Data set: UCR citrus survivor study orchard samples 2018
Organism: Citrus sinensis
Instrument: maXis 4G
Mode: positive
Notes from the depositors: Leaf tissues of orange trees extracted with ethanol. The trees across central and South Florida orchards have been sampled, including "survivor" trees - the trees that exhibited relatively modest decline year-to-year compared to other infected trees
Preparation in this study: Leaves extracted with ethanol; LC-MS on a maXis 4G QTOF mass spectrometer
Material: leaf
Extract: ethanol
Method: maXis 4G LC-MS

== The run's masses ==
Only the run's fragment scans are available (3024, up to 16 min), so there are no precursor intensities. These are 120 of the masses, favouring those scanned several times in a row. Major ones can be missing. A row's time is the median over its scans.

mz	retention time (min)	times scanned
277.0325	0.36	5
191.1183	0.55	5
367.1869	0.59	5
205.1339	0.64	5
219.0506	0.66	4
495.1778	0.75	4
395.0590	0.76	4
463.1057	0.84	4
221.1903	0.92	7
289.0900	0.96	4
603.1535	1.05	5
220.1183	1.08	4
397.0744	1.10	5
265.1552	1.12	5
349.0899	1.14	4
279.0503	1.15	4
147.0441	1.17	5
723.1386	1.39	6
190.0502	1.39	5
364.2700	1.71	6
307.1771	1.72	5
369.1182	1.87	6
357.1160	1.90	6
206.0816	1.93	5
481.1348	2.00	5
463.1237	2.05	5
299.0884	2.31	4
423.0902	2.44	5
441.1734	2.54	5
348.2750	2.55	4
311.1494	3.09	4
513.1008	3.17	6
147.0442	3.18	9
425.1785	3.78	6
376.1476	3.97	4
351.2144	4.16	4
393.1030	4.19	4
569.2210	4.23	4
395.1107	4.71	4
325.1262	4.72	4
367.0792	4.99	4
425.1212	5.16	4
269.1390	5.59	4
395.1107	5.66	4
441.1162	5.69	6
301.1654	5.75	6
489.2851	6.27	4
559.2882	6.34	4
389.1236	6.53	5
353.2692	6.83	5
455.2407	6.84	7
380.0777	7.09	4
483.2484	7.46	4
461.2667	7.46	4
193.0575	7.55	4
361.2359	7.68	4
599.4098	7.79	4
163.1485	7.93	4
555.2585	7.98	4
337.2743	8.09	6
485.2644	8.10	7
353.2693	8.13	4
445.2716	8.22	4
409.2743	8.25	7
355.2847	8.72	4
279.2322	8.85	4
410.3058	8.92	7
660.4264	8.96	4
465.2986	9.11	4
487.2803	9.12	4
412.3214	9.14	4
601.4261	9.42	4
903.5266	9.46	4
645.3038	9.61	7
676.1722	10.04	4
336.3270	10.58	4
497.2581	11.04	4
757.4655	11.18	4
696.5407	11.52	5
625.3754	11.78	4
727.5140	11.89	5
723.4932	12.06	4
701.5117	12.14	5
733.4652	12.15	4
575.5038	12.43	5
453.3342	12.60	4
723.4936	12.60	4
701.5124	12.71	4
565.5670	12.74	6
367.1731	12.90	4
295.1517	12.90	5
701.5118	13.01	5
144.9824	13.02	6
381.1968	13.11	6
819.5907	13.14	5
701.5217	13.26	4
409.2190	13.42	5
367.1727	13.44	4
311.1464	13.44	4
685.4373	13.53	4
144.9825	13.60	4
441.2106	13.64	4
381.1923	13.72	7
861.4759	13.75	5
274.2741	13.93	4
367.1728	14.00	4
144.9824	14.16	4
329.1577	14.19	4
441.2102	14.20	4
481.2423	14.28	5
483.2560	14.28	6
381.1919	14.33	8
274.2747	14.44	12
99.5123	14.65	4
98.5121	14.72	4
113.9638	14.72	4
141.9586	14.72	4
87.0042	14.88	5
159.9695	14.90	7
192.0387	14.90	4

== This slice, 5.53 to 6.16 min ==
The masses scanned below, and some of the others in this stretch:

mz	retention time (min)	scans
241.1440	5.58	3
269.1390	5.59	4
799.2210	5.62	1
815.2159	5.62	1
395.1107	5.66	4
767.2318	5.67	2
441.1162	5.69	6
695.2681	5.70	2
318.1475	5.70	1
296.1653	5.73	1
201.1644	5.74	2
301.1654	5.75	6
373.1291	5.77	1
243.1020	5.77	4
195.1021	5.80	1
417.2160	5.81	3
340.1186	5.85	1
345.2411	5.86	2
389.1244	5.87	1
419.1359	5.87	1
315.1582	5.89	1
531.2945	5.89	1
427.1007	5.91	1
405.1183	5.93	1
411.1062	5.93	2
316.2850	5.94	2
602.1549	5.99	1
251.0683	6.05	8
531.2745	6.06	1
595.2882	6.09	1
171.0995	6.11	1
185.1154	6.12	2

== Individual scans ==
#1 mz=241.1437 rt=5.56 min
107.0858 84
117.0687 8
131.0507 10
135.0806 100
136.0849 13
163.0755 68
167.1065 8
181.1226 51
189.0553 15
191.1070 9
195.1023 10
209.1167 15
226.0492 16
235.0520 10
Ion C13H21O4+, likely [M+H]+ of C13H20O4; structure open.
Fragment ions: 209.1167: C12H17O3+ (CH4O lost) | 195.1023: C11H15O3+ (C2H6O lost) | 191.1070: C12H15O2+ | 181.1226: C11H17O2+ (C2H4O2 lost) | 167.1065: C10H15O2+ (C3H6O2 lost) | 163.0755: C10H11O2+ | 135.0806: C9H11O+ | 107.0858: C8H11+

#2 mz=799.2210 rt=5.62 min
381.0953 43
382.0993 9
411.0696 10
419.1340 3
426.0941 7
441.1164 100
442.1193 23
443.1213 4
Best ion formula, uncertain: C40H40NaO16+.
Fragment ions: 441.1164: C21H22NaO9+ | 411.0696: C19H16NaO9+ | 381.0953: C19H18NaO7+

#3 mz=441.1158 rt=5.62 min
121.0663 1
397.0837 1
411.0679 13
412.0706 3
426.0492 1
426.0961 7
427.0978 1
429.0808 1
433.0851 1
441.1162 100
Best ion formula, uncertain: C21H22NaO9+. A better scan would help confirm this.
Fragment ions: 441.1162: C21H22NaO9+ (precursor) | 411.0679: C19H16NaO9+ (C2H6 lost)
Possible structures for C21H22O9 [M+Na]+ (probability): COc1ccc(-c2oc3c(OC)c(OC)c(OC)c(O)c3c(=O)c2OC)cc1OC: 0.07 | Natsudaidain, COc1ccc(-c2oc3c(OC)c(OC)c(OC)c(OC)c3c(=O)c2O)cc1OC: 0.03 | not listed: 0.90

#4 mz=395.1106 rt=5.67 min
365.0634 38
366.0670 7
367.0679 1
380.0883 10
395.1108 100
[M+Na]+ of C20H20O7; probably Tangeritin, COc1ccc(-c2cc(=O)c3c(OC)c(OC)c(OC)c(OC)c3o2)cc1 or a near isomer. Class: Flavonoids.
Fragment ions: 395.1108: C20H20NaO7+ (precursor) | 365.0634: C18H14NaO7+ (C2H6 lost)
Possible structures for C20H20O7 [M+Na]+ (probability): Tangeritin, COc1ccc(-c2cc(=O)c3c(OC)c(OC)c(OC)c(OC)c3o2)cc1: 0.40 | 5,6,7,8-tetramethoxy-2-(2-methoxyphenyl)chromen-4-one, COc1ccccc1-c1cc(=O)c2c(OC)c(OC)c(OC)c(OC)c2o1: 0.05 | Sinensetin, COc1ccc(-c2cc(=O)c3c(OC)c(OC)c(OC)cc3o2)cc1OC: 0.04 | not listed: 0.51

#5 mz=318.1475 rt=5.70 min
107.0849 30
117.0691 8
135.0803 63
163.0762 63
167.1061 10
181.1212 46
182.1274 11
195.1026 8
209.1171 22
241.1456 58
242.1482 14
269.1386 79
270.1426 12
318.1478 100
Best ion formula, uncertain: C19H21NNaO2+. This ion alone may not settle the call.
Fragment ions: 318.1478: C19H21NNaO2+ (precursor) | 241.1456: C16H19NO+• | 209.1171: C13H16NNa+• | 195.1026: C12H14NNa+• | 167.1061: C10H15O2+ | 163.0762: C10H11O2+ | 135.0803: C9H11O+ | 117.0691: C9H9+ | 107.0849: C8H11+

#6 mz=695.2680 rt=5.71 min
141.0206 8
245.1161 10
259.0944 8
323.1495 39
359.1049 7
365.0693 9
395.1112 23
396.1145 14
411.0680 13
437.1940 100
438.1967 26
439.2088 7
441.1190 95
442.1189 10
No confident match or formula.

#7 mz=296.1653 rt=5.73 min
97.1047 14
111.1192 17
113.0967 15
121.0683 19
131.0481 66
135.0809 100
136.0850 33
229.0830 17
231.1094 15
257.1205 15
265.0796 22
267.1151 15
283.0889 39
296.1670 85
Small ions: 135.0809 C9H11O+, 113.0967 C7H13O+.

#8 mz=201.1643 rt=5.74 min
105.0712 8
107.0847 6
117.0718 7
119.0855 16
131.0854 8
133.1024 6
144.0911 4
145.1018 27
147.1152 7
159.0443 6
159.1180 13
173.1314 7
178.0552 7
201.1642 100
Ion formula C15H21+; adduct and structure open.

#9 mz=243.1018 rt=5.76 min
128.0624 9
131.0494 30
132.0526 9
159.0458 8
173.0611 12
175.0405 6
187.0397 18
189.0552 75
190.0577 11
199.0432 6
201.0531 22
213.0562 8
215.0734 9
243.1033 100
Neutral losses: C4H8 to 187.0397. Tentative formulas, best first: C15H15O3+ 0.82. Under C15H15O3+: assigned ions: 189.0552 C11H9O3+, 187.0397 C11H7O3+, 131.0494 C9H7O+.

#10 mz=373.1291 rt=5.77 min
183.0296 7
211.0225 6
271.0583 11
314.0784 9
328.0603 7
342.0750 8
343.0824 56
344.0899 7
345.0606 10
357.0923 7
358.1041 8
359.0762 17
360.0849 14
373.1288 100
Ion C20H21O7+, likely [M+H]+ of C20H20O7; structure open. Class: Flavonoids.
Fragment ions: 373.1288: C20H21O7+ (precursor) | 358.1041: C19H18O7+• | 344.0899: C18H16O7+• | 343.0824: C18H15O7+ (C2H6 lost) | 314.0784: C17H14O6+• | 183.0296: C8H7O5+
Possible structures for C20H20O7 [M+H]+ (probability): Sinensetin, COc1ccc(-c2cc(=O)c3c(OC)c(OC)c(OC)cc3o2)cc1OC: 0.10 | Tangeritin, COc1ccc(-c2cc(=O)c3c(OC)c(OC)c(OC)c(OC)c3o2)cc1: 0.06 | COc1cc(OC)c2c(=O)cc(-c3cc(OC)c(OC)c(OC)c3)oc2c1: 0.04 | not listed: 0.80

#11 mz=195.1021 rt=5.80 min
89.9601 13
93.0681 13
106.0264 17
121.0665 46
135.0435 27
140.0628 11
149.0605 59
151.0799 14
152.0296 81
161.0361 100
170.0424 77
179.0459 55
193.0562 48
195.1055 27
Ion formula C11H15O3+; adduct and structure open. A better scan would help confirm this. Much of the strong signal is not assigned to this ion.

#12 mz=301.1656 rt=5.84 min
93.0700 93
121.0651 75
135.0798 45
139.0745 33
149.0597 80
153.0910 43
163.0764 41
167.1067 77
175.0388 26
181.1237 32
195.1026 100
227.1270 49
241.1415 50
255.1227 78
Ion C15H25O6+, likely [M+H]+ of C15H24O6; structure open.
Fragment ions: 255.1227: C13H19O5+ (C2H6O lost) | 227.1270: C12H19O4+ (C3H6O2 lost) | 195.1026: C11H15O3+ | 167.1067: C10H15O2+ | 153.0910: C9H13O2+ | 149.0597: C9H9O2+ | 139.0745: C8H11O2+ | 135.0798: C9H11O+ | 121.0651: C8H9O+ | 93.0700: C7H9+

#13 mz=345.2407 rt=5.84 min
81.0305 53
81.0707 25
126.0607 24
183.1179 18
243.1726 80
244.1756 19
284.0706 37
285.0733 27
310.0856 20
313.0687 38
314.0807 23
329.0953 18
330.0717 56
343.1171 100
Best ion formula, uncertain: C20H34NaO3+. A better scan would help confirm this. Much of the strong signal is not assigned to this ion.

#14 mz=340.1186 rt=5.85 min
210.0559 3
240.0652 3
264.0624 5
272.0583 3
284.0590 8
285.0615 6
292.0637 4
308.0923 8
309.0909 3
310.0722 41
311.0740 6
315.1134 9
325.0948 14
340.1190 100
Best ion formula, uncertain: C19H18NO5+. A better scan would help confirm this.

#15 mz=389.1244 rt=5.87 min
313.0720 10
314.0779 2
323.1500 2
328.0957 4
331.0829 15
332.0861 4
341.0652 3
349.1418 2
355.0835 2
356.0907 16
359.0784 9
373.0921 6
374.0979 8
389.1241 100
Ion formula C20H21O8+; adduct and structure open.

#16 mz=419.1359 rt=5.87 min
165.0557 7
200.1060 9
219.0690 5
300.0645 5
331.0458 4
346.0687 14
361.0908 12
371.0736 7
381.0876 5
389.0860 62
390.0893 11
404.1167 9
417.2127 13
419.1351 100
Ion C21H23O9+, likely [M+H]+ of C21H22O9; structure open. Class: Flavonoids. A better scan would help confirm this.
Fragment ions: 419.1351: C21H23O9+ (precursor) | 389.0860: C19H17O9+ (C2H6 lost) | 361.0908: C18H17O8+ (C3H6O lost) | 346.0687: C17H14O8+• | 331.0458: C16H11O8+ (C5H12O lost)
Possible structures for C21H22O9 [M+H]+ (probability): Natsudaidain, COc1ccc(-c2oc3c(OC)c(OC)c(OC)c(OC)c3c(=O)c2O)cc1OC: 0.06 | 7-Hydroxy-3,3',4',5,6,8-hexamethoxyflavone, COc1ccc(-c2oc3c(OC)c(O)c(OC)c(OC)c3c(=O)c2OC)cc1OC: 0.05 | 8-Hydroxy-3,5,7,3',4',5'-hexamethoxyflavone, COc1cc(-c2oc3c(O)c(OC)cc(OC)c3c(=O)c2OC)cc(OC)c1OC: 0.04 | 6-Hydroxy-3,3',4',5,7,8-hexamethoxyflavone, COc1ccc(-c2oc3c(OC)c(OC)c(O)c(OC)c3c(=O)c2OC)cc1OC: 0.03 | not listed: 0.82

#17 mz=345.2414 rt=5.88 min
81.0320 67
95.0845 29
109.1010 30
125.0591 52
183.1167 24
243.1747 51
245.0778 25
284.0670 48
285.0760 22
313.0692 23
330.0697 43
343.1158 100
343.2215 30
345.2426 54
Best ion formula, uncertain: C20H34NaO3+. A better scan would help confirm this.

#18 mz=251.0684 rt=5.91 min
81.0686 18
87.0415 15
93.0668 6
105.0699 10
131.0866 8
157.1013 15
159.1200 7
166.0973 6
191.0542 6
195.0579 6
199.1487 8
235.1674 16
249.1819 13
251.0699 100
Small ions: 105.0699 C8H9+.

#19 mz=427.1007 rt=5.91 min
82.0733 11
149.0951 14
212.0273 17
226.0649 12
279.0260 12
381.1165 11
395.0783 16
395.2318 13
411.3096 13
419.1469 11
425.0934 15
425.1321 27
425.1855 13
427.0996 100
Best ion formula, uncertain: C20H20NaO9+. A better scan would help confirm this.

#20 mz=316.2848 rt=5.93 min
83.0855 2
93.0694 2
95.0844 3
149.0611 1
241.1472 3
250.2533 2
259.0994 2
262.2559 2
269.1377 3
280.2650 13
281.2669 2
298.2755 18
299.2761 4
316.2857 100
Ion formula C18H38NO3+; adduct and structure open.

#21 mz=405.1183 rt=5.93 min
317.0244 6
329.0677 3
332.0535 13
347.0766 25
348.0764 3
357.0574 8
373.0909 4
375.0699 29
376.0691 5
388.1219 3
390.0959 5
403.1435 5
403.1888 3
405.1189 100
Ion C20H21O9+, likely [M+H]+ of C20H20O9; structure open. Class: Flavonoids. A better scan would help confirm this.
Fragment ions: 405.1189: C20H21O9+ (precursor) | 390.0959: C19H18O9+• | 375.0699: C18H15O9+ (C2H6 lost) | 373.0909: C19H17O8+ (CH4O lost) | 347.0766: C17H15O8+ (C3H6O lost) | 332.0535: C16H12O8+•
Possible structures for C20H20O9 [M+H]+ (probability): 3,5-dihydroxy-6,7,8,3',4'-pentamethoxyflavone, COc1ccc(-c2oc3c(OC)c(OC)c(OC)c(O)c3c(=O)c2O)cc1OC: 0.12 | 5,4'-Dihydroxy-3,6,7,8,3'-pentamethoxyflavone, COc1cc(-c2oc3c(OC)c(OC)c(OC)c(O)c3c(=O)c2OC)ccc1O: 0.05 | COc1ccc(-c2oc3c(OC)c(OC)c(O)c(O)c3c(=O)c2OC)cc1OC: 0.04 | 5,3'-dihydroxy-3,6,7,8,4'-pentamethoxyflavone, COc1ccc(-c2oc3c(OC)c(OC)c(OC)c(O)c3c(=O)c2OC)cc1O: 0.03 | COc1cc(-c2oc3c(OC)c(OC)c(O)c(OC)c3c(=O)c2OC)ccc1O: 0.03 | not listed: 0.73

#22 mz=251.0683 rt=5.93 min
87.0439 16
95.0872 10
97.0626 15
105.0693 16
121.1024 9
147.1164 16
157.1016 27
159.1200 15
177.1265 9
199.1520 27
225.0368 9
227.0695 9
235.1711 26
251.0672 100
Ion formula C14H12NaO3+; adduct and structure open. This ion alone may not settle the call.

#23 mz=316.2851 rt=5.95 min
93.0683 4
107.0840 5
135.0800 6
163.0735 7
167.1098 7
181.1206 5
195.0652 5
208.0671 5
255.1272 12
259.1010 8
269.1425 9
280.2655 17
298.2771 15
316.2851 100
Best ion formula, uncertain: C18H38NO3+.

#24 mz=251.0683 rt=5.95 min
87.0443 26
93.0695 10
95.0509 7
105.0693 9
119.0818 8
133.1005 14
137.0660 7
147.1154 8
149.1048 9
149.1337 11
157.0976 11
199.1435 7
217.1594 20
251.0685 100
Ion formula C14H12NaO3+; adduct and structure open. This ion alone may not settle the call.

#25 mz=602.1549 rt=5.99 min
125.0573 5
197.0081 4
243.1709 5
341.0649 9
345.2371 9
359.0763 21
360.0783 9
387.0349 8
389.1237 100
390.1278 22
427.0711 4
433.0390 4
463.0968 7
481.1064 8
Best ion formula, uncertain: C25H32NO14S+.
Fragment ions: 389.1237: C20H21O8+ | 359.0763: C18H15O8+ | 341.0649: C18H13O7+

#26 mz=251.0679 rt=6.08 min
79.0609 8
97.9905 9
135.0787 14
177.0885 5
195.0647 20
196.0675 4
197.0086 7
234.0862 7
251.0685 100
Best ion formula, uncertain: C14H12NaO3+. May be an in-source fragment.

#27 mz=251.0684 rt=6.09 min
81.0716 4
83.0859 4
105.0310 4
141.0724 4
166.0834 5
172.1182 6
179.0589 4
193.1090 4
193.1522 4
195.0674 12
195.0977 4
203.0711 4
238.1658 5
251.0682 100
Ion formula C14H12NaO3+; adduct and structure open. This ion alone may not settle the call.

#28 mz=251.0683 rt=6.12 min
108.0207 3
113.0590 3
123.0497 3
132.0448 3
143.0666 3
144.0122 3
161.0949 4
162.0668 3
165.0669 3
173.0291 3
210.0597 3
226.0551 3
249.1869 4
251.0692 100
Ion formula C14H12NaO3+; adduct and structure open. This ion alone may not settle the call.

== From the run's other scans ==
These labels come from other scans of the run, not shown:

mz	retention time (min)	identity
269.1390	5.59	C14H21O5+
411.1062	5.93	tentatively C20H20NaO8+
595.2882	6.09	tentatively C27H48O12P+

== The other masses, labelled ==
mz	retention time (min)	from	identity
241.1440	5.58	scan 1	probably C13H20O4 [M+H]+
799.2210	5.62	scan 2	tentatively C40H40NaO16+
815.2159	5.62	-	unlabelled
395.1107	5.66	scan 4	likely Tangeritin or an isomer, C20H20O7 [M+Na]+
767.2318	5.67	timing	probably [2M+Na]+ of the molecule that gives 395.1107 (likely Tangeritin or an isomer)
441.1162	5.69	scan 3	tentatively C21H22NaO9+
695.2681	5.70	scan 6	unlabelled
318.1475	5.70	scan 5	tentatively C19H21NNaO2+
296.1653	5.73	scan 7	unlabelled
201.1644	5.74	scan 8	probably C15H21+
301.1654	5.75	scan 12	probably C15H24O6 [M+H]+
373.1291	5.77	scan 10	probably C20H20O7 [M+H]+
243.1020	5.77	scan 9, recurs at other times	unlabelled (perhaps background, or a peak's tail)
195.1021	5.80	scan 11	probably C11H15O3+ (the spectrum may be mixed)
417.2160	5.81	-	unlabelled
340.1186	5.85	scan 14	tentatively C19H18NO5+
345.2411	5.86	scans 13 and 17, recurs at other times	tentatively C20H34NaO3+ (the spectrum may be mixed) (perhaps background, or a peak's tail)
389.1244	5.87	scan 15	probably C20H21O8+
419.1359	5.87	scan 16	probably C21H22O9 [M+H]+
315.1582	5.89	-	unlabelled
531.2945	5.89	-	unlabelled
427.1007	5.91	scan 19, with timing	probably [M+Na]+ of the molecule that gives 405.1183 (C20H20O9)
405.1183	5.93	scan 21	probably C20H20O9 [M+H]+
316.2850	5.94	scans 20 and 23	probably C18H38NO3+
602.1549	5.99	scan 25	tentatively C25H32NO14S+
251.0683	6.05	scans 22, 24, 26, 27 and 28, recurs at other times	probably C14H12NaO3+ (perhaps background, or a peak's tail)
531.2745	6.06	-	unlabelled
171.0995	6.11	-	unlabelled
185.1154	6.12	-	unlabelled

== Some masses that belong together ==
- At 5.66 min, 2 masses probably come from one molecule, likely Tangeritin or an isomer (C20H20O7): 395.1107 [M+Na]+ and 767.2318 [2M+Na]+.
- At 5.93 min, 2 masses probably come from one molecule, C20H20O9: 405.1183 [M+H]+ and 427.1007 [M+Na]+.